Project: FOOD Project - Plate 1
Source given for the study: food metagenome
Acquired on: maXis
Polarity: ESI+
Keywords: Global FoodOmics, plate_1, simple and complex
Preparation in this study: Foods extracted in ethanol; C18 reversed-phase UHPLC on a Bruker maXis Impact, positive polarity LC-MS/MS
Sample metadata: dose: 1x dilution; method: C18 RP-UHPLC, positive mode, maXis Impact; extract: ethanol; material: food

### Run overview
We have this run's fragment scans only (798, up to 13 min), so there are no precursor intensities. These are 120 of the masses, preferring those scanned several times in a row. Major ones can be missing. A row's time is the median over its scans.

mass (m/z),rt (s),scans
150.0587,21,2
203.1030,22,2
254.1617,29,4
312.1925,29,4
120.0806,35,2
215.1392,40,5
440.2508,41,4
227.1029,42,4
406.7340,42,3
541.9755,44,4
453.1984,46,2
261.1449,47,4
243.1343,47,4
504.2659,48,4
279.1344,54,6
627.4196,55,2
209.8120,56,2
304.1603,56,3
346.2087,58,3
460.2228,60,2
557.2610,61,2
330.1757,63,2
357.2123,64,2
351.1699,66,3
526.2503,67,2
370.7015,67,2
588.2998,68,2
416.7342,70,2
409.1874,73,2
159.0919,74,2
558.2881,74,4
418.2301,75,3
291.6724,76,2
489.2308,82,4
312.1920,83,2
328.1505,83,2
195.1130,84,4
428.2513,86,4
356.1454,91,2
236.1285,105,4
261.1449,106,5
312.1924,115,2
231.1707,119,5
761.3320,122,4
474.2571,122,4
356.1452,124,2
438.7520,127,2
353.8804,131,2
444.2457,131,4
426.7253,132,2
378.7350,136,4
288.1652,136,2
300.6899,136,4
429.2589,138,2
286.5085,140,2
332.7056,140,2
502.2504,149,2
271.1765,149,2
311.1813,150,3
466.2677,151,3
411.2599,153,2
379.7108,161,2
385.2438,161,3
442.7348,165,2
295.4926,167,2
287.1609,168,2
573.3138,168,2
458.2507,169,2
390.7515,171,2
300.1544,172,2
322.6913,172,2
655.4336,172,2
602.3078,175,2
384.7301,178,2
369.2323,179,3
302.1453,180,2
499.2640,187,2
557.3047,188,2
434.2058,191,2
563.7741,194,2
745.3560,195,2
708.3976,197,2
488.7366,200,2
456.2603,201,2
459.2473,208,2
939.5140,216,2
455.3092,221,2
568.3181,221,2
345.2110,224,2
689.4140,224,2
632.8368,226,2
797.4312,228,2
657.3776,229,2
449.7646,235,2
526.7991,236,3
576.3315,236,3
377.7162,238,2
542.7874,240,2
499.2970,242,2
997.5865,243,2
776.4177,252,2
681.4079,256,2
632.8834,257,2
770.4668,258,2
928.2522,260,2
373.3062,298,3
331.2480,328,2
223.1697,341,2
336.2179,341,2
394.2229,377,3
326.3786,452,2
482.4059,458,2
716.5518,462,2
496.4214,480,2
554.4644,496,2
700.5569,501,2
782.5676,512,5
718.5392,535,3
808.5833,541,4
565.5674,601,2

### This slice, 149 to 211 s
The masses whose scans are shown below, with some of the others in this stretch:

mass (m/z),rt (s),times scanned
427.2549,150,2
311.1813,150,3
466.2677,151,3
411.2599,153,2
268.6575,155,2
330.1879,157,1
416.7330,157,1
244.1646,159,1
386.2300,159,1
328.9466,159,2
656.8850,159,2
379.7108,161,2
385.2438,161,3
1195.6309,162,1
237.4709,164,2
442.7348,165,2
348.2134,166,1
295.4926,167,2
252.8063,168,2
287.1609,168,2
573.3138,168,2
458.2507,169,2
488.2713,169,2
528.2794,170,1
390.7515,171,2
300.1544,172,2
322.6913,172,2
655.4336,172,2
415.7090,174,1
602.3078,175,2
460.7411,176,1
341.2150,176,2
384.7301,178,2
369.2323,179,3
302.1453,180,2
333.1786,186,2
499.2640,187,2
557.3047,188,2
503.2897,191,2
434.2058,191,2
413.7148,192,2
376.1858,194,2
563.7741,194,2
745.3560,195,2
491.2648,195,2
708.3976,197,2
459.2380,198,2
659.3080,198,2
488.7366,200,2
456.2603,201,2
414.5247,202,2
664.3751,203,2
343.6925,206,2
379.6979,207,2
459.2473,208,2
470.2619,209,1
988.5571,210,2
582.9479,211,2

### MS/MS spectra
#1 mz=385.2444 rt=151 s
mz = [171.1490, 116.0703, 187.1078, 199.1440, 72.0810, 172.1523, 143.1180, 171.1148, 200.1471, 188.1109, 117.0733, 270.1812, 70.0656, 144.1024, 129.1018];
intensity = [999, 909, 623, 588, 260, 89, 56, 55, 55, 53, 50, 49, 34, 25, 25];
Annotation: C18H33N4O5+; most likely C18H32N4O5 as [M+H]+. No structure assigned. Likely class: Polypeptides.
Structure candidates for C18H32N4O5 [M+H]+, most likely first:
  CC(NC(=O)C(NC(=O)C(N)C(C)C)C(C)C)C(=O)N1CCCC1C(=O)O (in silico): 22%
  none of these: 78%
Annotated peaks:
  72.0810 C4H10N+
  116.0703 C5H10NO2+
  143.1180 C7H15N2O+
  171.1490 C9H19N2O+
  187.1078 C8H15N2O3+
  199.1440 C10H19N2O2+
  270.1812 C13H24N3O3+

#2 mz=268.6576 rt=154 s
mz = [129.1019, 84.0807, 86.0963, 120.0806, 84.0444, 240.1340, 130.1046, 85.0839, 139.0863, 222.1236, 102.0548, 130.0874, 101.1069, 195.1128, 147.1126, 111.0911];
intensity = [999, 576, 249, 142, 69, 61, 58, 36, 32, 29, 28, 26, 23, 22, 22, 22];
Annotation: Not annotated.

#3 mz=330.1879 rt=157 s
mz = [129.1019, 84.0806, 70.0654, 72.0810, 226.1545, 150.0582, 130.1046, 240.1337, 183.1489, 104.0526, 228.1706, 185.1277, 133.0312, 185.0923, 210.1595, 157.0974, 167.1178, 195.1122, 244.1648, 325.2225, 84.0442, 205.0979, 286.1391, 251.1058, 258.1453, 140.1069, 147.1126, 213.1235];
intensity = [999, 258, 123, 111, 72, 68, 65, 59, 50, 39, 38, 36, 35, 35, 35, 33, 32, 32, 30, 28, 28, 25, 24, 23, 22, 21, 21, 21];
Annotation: By mass alone: 84.0806 C5H10N+, 72.0810 C4H10N+, 70.0654 C4H8N+. Often a marker: 84.0806 (lysine or pipecolate immonium); isomers are possible.

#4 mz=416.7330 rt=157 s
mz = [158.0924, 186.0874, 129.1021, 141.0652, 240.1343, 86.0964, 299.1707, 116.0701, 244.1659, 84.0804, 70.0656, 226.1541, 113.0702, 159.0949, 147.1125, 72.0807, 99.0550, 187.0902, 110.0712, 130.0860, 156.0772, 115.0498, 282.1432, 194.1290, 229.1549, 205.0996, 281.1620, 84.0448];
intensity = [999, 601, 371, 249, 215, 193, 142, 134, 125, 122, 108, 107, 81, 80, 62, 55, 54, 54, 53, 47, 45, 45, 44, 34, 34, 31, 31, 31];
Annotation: By mass alone: 158.0924 C6H12N3O2+, 147.1125 C6H15N2O2+, 129.1021 C6H13N2O+, 116.0701 C5H10NO2+, 110.0712 C5H8N3+, 99.0550 C4H7N2O+, 86.0964 C5H12N+, 84.0804 C5H10N+, 72.0807 C4H10N+, 70.0656 C4H8N+. Often a marker: 86.0964 (leucine or isoleucine immonium); isomers are possible.

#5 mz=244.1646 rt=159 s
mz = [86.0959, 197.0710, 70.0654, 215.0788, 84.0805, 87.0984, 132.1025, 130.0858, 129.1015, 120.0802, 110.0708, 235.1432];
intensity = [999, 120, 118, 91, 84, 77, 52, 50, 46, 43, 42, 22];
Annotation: By mass alone: 132.1025 C6H14NO2+, 86.0959 C5H12N+, 84.0805 C5H10N+, 70.0654 C4H8N+. Often a marker: 86.0959 (leucine or isoleucine immonium); isomers are possible.

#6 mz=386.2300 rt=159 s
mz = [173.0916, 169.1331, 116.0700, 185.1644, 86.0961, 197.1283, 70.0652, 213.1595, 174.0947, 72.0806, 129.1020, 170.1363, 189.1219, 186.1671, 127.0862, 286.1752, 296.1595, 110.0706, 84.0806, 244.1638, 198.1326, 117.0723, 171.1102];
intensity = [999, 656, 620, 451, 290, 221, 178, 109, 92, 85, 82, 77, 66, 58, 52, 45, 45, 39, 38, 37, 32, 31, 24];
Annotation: By mass alone: 173.0916 C7H13N2O3+, 129.1020 C6H13N2O+, 86.0961 C5H12N+, 72.0806 C4H10N+, 70.0652 C4H8N+. Often a marker: 86.0961 (leucine or isoleucine immonium), 70.0652 (proline immonium); isomers are possible.

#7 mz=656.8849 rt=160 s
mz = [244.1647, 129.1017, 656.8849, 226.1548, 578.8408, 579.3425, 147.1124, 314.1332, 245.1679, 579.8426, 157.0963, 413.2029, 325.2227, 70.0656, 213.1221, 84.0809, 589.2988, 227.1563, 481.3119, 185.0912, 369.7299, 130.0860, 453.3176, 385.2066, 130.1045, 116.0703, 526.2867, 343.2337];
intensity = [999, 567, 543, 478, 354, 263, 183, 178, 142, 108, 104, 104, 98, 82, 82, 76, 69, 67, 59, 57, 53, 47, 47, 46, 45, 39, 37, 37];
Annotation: By mass alone: 147.1124 C6H15N2O2+, 84.0809 C5H10N+, 70.0656 C4H8N+.

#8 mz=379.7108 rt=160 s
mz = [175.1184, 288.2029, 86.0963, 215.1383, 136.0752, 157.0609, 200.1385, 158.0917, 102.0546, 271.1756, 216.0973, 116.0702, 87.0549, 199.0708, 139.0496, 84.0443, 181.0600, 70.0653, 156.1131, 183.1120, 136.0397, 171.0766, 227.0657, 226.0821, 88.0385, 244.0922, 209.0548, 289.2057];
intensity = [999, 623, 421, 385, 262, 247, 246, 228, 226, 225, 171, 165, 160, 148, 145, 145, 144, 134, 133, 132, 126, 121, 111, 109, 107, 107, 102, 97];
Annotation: By mass alone: 171.0766 C7H11N2O3+, 157.0609 C6H9N2O3+, 156.1131 C7H14N3O+, 116.0702 C5H10NO2+, 102.0546 C4H8NO2+, 87.0549 C3H7N2O+, 86.0963 C5H12N+, 84.0443 C4H6NO+, 70.0653 C4H8N+. Often a marker: 86.0963 (leucine or isoleucine immonium); isomers are possible.

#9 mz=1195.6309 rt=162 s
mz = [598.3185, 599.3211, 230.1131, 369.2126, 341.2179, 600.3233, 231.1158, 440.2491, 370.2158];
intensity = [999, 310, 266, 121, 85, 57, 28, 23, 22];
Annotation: Best ion formula, uncertain: C52H87N14O18+. Another ion of the same compound would help confirm this. Much of the strong signal is not assigned to this ion.

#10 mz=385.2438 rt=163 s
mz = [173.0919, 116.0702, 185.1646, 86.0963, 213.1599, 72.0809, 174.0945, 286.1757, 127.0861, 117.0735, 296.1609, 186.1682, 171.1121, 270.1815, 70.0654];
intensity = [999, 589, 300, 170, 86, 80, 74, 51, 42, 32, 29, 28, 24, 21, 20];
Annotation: C18H33N4O5+; most likely C18H32N4O5 as [M+H]+. No structure assigned. Likely class: Polypeptides.
Annotated peaks:
  72.0809 C4H10N+
  86.0963 C5H12N+
  116.0702 C5H10NO2+
  127.0861 C6H11N2O+
  173.0919 C7H13N2O3+
  185.1646 C10H21N2O+
  213.1599 C11H21N2O2+
  286.1757 C13H24N3O4+

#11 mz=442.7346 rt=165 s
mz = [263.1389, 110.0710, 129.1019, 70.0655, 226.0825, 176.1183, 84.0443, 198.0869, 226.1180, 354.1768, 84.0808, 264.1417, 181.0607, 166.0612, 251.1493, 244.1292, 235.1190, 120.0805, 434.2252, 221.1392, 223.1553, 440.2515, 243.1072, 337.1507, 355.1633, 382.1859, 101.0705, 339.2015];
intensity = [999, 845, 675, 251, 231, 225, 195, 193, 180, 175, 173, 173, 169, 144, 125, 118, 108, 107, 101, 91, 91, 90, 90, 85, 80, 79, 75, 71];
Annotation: By mass alone: 120.0805 C8H10N+, 110.0710 C5H8N3+, 101.0705 C4H9N2O+, 84.0808 C5H10N+, 84.0443 C4H6NO+, 70.0655 C4H8N+. Often a marker: 110.0710 (histidine immonium), 84.0808 (lysine or pipecolate immonium), 84.0443 (glutamate or glutamine fragment); isomers are possible.

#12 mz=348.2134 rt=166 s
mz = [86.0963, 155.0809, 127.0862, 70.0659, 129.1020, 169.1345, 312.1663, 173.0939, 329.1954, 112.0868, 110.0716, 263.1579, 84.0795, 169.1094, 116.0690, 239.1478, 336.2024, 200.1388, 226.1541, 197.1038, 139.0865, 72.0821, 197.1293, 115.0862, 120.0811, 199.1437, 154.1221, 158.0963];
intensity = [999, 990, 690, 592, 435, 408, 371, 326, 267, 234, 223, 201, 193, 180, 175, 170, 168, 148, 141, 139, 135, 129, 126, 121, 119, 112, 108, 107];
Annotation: By mass alone: 139.0865 C7H11N2O+, 129.1020 C6H13N2O+, 120.0811 C8H10N+, 115.0862 C5H11N2O+, 112.0868 C5H10N3+, 110.0716 C5H8N3+, 86.0963 C5H12N+. Often a marker: 110.0716 (histidine immonium), 86.0963 (leucine or isoleucine immonium); isomers are possible.

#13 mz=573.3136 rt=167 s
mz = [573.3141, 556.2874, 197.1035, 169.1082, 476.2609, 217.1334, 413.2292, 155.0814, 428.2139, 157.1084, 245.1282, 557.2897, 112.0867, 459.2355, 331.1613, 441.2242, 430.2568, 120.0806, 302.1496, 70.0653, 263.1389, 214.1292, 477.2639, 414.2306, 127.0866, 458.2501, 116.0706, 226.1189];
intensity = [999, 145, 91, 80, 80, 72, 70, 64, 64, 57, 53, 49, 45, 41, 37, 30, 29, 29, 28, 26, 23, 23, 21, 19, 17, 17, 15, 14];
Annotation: Tentatively NC(N)=NCCCC(N)C(=O)NCC(=O)N1CCCC1C(=O)NC(Cc1ccccc1)C(=O)N1CCCC1C(=O)O or a related isomer (C27H40N8O6, [M+H]+). Likely class: Polypeptides.
Structure candidates for C27H40N8O6 [M+H]+, most likely first:
  NC(N)=NCCCC(N)C(=O)NCC(=O)N1CCCC1C(=O)NC(Cc1ccccc1)C(=O)N1CCCC1C(=O)O: 11%
  none of these: 89%
Annotated peaks:
  70.0653 C4H8N+
  112.0867 C5H10N3+
  116.0706 C5H10NO2+
  120.0806 C8H10N+
  127.0866 C6H11N2O+
  155.0814 C7H11N2O2+
  157.1084 C6H13N4O+
  169.1082 C7H13N4O+
  197.1035 C8H13N4O2+
  214.1292 C8H16N5O2+
  217.1334 C13H17N2O+
  226.1189 C10H16N3O3+
  245.1282 C14H17N2O2+
  263.1389 C14H19N2O3+
  302.1496 C16H20N3O3+
  331.1613 C13H23N4O6+
  413.2292 C21H29N6O3+
  428.2139 C16H28N8O6+•
  430.2568 C21H32N7O3+
  441.2242 C22H29N6O4+
  458.2501 C22H32N7O4+
  459.2355 C22H31N6O5+
  476.2609 C22H34N7O5+
  556.2874 C27H38N7O6+
  573.3141 C27H41N8O6+ precursor

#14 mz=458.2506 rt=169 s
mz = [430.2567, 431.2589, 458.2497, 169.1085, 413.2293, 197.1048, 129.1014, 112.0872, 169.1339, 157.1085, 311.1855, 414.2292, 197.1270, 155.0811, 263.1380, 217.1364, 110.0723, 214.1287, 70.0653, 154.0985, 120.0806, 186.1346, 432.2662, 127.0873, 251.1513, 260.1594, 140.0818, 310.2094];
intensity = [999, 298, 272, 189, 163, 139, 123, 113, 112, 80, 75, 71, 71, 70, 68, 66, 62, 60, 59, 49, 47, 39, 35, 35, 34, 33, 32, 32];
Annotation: Best ion formula, uncertain: C22H32N7O4+.
Annotated peaks:
  70.0653 C4H8N+
  112.0872 C5H10N3+
  120.0806 C8H10N+
  129.1014 C6H13N2O+
  155.0811 C7H11N2O2+
  157.1085 C6H13N4O+
  169.1085 C7H13N4O+
  169.1339 C9H17N2O+
  197.1048 C10H15NO3+•
  413.2293 C21H29N6O3+
  430.2567 C21H32N7O3+
  458.2497 C22H32N7O4+ precursor

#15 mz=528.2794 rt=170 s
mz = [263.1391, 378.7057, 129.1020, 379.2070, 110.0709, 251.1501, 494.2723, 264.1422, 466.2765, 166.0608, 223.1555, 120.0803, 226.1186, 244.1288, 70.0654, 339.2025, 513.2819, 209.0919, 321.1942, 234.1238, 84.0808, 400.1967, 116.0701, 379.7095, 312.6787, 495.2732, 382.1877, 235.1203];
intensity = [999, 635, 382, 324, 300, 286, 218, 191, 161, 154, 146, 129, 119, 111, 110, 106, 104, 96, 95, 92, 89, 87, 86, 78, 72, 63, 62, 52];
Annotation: By mass alone: 129.1020 C6H13N2O+, 120.0803 C8H10N+, 116.0701 C5H10NO2+, 110.0709 C5H8N3+, 84.0808 C5H10N+, 70.0654 C4H8N+. Often a marker: 110.0709 (histidine immonium); isomers are possible.

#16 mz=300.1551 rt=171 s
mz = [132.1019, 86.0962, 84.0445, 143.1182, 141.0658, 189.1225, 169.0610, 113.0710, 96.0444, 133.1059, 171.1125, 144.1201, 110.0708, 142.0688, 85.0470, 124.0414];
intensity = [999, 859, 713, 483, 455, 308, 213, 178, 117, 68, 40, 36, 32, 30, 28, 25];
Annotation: C13H22N3O5+; most likely C13H21N3O5 as [M+H]+. No structure assigned. Likely class: Carboxylic acids and derivatives.
Structure candidates for C13H21N3O5 [M+H]+, most likely first:
  CC(C)CC(NC(=O)CNC(=O)C1CCC(=O)N1)C(=O)O (in silico): 15%
  none of these: 85%
Annotated peaks:
  84.0445 C4H6NO+
  86.0962 C5H12N+
  96.0444 C5H6NO+
  113.0710 C5H9N2O+
  132.1019 C6H14NO2+
  141.0658 C6H9N2O2+
  143.1182 C7H15N2O+
  169.0610 C7H9N2O3+
  171.1125 C8H15N2O2+
  189.1225 C8H17N2O3+

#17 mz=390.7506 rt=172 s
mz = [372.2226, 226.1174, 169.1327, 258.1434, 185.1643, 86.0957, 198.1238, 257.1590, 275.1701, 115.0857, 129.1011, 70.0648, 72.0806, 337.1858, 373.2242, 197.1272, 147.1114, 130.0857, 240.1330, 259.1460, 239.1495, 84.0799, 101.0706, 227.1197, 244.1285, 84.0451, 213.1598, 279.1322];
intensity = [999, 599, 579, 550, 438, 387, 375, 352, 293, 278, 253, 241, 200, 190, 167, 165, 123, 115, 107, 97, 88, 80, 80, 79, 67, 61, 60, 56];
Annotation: By mass alone: 101.0706 C4H9N2O+, 72.0806 C4H10N+, 70.0648 C4H8N+. Often a marker: 70.0648 (proline immonium); isomers are possible.

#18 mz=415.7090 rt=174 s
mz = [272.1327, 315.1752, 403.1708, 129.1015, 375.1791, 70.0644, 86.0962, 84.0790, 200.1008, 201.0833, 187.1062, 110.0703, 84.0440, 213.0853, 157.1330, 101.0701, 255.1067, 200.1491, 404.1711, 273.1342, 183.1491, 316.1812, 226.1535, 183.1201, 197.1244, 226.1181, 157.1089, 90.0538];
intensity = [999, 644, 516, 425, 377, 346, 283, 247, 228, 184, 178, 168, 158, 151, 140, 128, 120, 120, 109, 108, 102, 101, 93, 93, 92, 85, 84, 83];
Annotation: By mass alone: 86.0962 C5H12N+, 84.0440 C4H6NO+. Often a marker: 86.0962 (leucine or isoleucine immonium), 84.0440 (glutamate or glutamine fragment); isomers are possible.

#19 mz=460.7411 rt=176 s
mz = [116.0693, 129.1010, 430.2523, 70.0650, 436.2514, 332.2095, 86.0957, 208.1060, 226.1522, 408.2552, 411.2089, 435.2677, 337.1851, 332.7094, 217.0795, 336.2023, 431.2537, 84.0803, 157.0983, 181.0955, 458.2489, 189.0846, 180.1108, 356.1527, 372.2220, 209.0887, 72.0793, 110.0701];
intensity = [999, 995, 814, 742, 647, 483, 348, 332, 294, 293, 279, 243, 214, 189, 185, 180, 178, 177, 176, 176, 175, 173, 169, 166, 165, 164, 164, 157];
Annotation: By mass alone: 84.0803 C5H10N+, 70.0650 C4H8N+. Often a marker: 84.0803 (lysine or pipecolate immonium), 70.0650 (proline immonium); isomers are possible.

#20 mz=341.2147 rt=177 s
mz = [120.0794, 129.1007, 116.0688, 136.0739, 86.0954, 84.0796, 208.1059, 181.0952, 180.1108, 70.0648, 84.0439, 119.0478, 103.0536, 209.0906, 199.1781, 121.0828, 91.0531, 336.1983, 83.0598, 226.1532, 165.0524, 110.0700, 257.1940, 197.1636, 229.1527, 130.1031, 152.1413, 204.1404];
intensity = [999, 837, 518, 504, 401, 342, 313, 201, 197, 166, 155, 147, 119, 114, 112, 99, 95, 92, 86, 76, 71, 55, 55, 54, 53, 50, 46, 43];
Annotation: By mass alone: 84.0439 C4H6NO+, 83.0598 C4H7N2+, 70.0648 C4H8N+. Often a marker: 84.0439 (glutamate or glutamine fragment), 70.0648 (proline immonium); isomers are possible.

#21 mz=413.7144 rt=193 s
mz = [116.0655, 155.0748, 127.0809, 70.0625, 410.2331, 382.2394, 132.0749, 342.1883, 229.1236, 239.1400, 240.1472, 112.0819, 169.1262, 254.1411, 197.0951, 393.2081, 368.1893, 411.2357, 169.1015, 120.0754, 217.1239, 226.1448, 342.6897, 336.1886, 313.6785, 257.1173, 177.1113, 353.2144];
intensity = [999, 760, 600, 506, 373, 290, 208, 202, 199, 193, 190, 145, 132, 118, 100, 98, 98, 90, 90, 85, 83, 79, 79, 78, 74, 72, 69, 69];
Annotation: By mass alone: 169.1015 C13H13+.

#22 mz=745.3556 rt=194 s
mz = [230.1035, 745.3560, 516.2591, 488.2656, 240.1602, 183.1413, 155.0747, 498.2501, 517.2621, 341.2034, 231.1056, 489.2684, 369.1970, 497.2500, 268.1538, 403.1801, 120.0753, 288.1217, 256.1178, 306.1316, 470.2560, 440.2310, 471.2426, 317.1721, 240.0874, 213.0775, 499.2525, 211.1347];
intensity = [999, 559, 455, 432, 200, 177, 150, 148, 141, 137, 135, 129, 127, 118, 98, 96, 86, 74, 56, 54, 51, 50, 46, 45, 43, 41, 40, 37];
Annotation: Ion C38H44F3N10O3+; neutral C38H43F3N10O3, RDBE 21; structure open.
Annotated peaks:
  183.1413 C6H17F2N4+
  230.1035 C11H12N5O+
  240.0874 C12H10N5O+
  240.1602 C13H22NO3+
  268.1538 C7H19FN7O3+
  488.2656 C28H34N5O3+
  498.2501 C29H32N5O3+
  745.3560 C38H44F3N10O3+ precursor

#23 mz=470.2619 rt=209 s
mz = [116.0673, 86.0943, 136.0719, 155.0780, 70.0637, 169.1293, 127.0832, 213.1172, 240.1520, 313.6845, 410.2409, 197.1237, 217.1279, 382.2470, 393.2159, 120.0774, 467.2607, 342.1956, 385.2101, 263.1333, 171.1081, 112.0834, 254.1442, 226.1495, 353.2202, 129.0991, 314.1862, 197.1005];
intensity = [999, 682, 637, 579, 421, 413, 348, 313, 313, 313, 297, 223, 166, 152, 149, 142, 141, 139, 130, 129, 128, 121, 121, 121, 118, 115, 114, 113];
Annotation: Best ion formula, uncertain: C21H36N5O7+. Another ion of the same compound would help confirm this.

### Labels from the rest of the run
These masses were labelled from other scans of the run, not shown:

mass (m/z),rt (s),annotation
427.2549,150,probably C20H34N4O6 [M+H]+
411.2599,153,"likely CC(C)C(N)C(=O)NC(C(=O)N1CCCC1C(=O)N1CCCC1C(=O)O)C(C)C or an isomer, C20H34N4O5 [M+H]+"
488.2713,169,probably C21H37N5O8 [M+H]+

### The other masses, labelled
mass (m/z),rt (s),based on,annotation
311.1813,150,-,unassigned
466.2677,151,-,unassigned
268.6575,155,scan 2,unassigned
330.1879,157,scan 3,unassigned
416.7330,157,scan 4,unassigned
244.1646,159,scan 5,unassigned
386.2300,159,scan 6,unassigned
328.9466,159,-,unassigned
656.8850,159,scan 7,unassigned
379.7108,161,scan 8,unassigned
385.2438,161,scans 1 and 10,probably C18H32N4O5 [M+H]+
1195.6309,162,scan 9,tentatively C52H87N14O18+ (the spectrum may be mixed)
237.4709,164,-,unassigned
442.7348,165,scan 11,unassigned
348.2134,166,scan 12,unassigned
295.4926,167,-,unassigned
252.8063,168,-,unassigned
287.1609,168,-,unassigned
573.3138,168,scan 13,"tentatively NC(N)=NCCCC(N)C(=O)NCC(=O)N1CCCC1C(=O)NC(Cc1ccccc1)C(=O)N1CCCC1C(=O)O or an isomer, C27H40N8O6 [M+H]+"
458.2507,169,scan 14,tentatively C22H32N7O4+
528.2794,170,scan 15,unassigned
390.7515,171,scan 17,unassigned
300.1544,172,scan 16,probably C13H21N3O5 [M+H]+
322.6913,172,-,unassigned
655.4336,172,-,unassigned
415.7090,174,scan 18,unassigned
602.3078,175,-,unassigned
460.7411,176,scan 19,unassigned
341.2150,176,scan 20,unassigned
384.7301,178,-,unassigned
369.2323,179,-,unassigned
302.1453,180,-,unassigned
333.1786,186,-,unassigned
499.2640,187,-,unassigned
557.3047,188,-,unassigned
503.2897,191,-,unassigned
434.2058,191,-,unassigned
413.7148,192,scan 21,unassigned
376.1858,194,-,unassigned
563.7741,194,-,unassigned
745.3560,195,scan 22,C38H44F3N10O3+
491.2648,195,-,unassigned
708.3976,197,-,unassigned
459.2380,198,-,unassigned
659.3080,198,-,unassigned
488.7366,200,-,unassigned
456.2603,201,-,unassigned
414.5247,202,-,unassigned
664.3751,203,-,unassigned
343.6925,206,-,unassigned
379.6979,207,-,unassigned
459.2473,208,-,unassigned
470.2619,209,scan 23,tentatively C21H36N5O7+
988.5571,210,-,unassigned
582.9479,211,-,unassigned